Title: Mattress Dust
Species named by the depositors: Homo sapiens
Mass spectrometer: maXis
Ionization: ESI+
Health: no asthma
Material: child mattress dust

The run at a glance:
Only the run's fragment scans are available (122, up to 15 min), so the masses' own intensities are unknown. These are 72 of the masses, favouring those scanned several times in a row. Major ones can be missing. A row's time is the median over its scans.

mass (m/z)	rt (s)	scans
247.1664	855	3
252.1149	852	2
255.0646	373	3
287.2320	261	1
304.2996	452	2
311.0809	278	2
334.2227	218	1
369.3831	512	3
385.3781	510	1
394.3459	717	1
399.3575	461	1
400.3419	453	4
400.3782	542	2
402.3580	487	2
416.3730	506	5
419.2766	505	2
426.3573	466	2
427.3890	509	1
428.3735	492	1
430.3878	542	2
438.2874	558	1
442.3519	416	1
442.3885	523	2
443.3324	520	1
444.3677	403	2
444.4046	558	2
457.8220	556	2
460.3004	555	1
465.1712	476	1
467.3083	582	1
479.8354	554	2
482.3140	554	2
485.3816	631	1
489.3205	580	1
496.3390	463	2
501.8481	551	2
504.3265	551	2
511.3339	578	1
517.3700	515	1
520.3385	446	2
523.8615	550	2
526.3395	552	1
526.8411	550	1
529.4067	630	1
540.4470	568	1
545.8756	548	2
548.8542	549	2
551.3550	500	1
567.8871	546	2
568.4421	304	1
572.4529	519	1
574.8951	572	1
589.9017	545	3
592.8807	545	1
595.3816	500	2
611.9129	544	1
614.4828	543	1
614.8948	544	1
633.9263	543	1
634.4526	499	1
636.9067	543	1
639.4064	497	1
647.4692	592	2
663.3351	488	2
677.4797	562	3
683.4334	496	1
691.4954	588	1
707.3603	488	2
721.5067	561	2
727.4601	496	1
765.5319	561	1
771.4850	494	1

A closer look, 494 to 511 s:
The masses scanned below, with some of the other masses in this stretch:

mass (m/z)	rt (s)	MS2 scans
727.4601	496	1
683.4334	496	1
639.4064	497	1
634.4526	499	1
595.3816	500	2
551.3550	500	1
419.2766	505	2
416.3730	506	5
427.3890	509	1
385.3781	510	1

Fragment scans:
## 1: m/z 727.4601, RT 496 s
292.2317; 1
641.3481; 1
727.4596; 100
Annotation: Tentative composition C37H68NaO12+. This ion alone may not settle the call.

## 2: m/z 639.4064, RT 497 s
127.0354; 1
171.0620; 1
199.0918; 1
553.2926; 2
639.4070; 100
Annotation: Tentative composition C33H60NaO10+. This scan alone may not settle the call.
Peak assignments:
127.0354: C4H8NaO3+
171.0620: C6H12NaO4+
199.0918: C8H16NaO4+
553.2926: C27H46NaO10+ loss of C6H14
639.4070: precursor
Candidates for C33H60O10 [M+Na]+, with the chance of each:
Nonoxynol-9, CCCCCCCCCc1ccc(OCCOCCOCCOCCOCCOCCOCCOCCOCCO)cc1: 0.28
other: 0.72

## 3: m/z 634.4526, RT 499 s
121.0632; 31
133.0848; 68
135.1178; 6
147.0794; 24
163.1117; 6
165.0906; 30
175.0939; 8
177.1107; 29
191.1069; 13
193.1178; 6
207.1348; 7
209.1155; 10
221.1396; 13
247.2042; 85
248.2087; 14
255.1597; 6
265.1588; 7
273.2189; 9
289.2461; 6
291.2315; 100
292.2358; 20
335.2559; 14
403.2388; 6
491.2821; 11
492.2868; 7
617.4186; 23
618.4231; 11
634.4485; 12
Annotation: [M+NH4]+ of C33H60O10; best candidate, uncertain: Nonoxynol-9, CCCCCCCCCc1ccc(OCCOCCOCCOCCOCCOCCOCCOCCOCCO)cc1.
Peak assignments:
121.0632: C8H9O+
133.0848: C6H13O3+
135.1178: C10H15+
147.0794: C10H11O+
163.1117: C11H15O+
165.0906: C10H13O2+
177.1107: C8H17O4+
191.1069: C12H15O2+
209.1155: C12H17O3+
221.1396: C10H21O5+
247.2042: C17H27O+
255.1597: C14H23O4+
265.1588: C19H21O+
273.2189: C19H29O+
291.2315: C19H31O2+
335.2559: C21H35O3+
491.2821: C24H43O10+
617.4186: C33H61O10+ loss of NH3
618.4231: C32H60NO10+ loss of CH4
634.4485: precursor
Candidates for C33H60O10 [M+NH4]+, with the chance of each:
Nonoxynol-9, CCCCCCCCCc1ccc(OCCOCCOCCOCCOCCOCCOCCOCCOCCO)cc1: 0.53
CCC(C)CCC(CC)c1ccc(OCCOCCOCCOCCOCCOCCOCCOCCOCCO)cc1: 0.07
CCC(C)CC(C)(CC)c1ccc(OCCOCCOCCOCCOCCOCCOCCOCCOCCO)cc1: 0.06
CCCCCCC(C)(C)c1ccc(OCCOCCOCCOCCOCCOCCOCCOCCOCCO)cc1: 0.05
other: 0.29

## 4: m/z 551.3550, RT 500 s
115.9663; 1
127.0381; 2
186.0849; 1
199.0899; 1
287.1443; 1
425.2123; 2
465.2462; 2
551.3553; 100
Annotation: Ion C29H52NaO8+, likely [M+Na]+ of C29H52O8; structure open. This scan alone may not settle the call.
Peak assignments:
425.2123: C20H34NaO8+
465.2462: C23H38NaO8+ loss of C6H14
551.3553: precursor
Candidates for C29H52O8 [M+Na]+, with the chance of each:
CCCCCCC(C)(C)c1ccc(OCCOCCOCCOCCOCCOCCOCCO)cc1: 0.44
CCC(C)(C)CC(C)(C)c1ccc(OCCOCCOCCOCCOCCOCCOCCO)cc1 (in silico): 0.03
other: 0.53

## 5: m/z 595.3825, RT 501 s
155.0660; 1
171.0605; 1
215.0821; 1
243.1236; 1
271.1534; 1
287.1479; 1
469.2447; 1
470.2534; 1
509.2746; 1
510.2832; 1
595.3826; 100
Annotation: Ion C31H56NaO9+, likely [M+Na]+ of C31H56O9; structure open. This scan alone may not settle the call.
Peak assignments:
155.0660: C6H12NaO3+
243.1236: C12H19O5+
469.2447: C22H38NaO9+
509.2746: C25H42NaO9+ loss of C6H14
595.3826: precursor
Candidates for C31H56O9 [M+Na]+, with the chance of each:
CCCCCCCCCc1ccc(OCCOCCOCCOCCOCCOCCOCCOCCO)cc1: 0.37
other: 0.63

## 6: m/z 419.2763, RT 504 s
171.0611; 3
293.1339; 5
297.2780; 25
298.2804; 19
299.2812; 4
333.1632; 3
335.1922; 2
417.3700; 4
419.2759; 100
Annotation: Tentative composition C23H40NaO5+. This ion alone may not settle the call.
Peak assignments:
171.0611: C6H12NaO4+
293.1339: C14H22NaO5+
297.2780: C19H37O2+
333.1632: C17H26NaO5+ loss of C6H14
419.2759: precursor

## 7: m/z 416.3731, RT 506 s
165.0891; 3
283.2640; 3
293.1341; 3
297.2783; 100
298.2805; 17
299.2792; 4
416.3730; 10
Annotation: Tentative composition C24H50NO4+.
Peak assignments:
297.2783: C19H37O2+
416.3730: precursor
Candidates for C24H50NO4 [M]+, with the chance of each:
CCCCCCCCCCCCCCCCC(=O)OCC[N+](C)(CCO)CCO (in silico): 0.11
other: 0.89

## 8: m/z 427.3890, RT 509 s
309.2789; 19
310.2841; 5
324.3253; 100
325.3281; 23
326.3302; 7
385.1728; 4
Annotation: [M+H]+ of C25H50N2O3; a weak lead is carboxymethyl-dimethyl-[3-(octadecanoylamino)propyl]azanium, CCCCCCCCCCCCCCCCCC(=O)NCCC[N+](C)(C)CC(=O)[O-] or something close to it.
Peak assignments:
309.2789: C20H37O2+
324.3253: C21H42NO+

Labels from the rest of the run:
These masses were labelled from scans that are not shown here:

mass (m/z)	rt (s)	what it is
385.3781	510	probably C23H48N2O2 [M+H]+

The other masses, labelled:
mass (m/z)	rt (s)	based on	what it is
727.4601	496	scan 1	tentatively C37H68NaO12+, in a PEG-type series, so probably a contaminant
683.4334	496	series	likely a PEG-type polymer or detergent, in a series 44.026 Da apart in neutral mass
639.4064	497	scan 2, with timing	probably [M+Na]+ of the molecule that gives 634.4526 (tentatively Nonoxynol-9), usually a lab contaminant
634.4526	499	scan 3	tentatively Nonoxynol-9, C33H60O10 [M+NH4]+, usually a lab contaminant
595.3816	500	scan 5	probably C31H56O9 [M+Na]+, in a PEG-type series, so probably a contaminant
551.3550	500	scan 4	probably C29H52O8 [M+Na]+, in a PEG-type series, so probably a contaminant
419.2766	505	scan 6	tentatively C23H40NaO5+
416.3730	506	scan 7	tentatively C24H50NO4+
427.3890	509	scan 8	tentatively carboxymethyl-dimethyl-[3-(octadecanoylamino)propyl]azanium or an isomer, C25H50N2O3 [M+H]+, usually a lab contaminant

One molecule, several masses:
- At 499 s, 2 masses probably come from one molecule, tentatively Nonoxynol-9 (C33H60O10), usually a lab contaminant: 634.4526 [M+NH4]+ and 639.4064 [M+Na]+.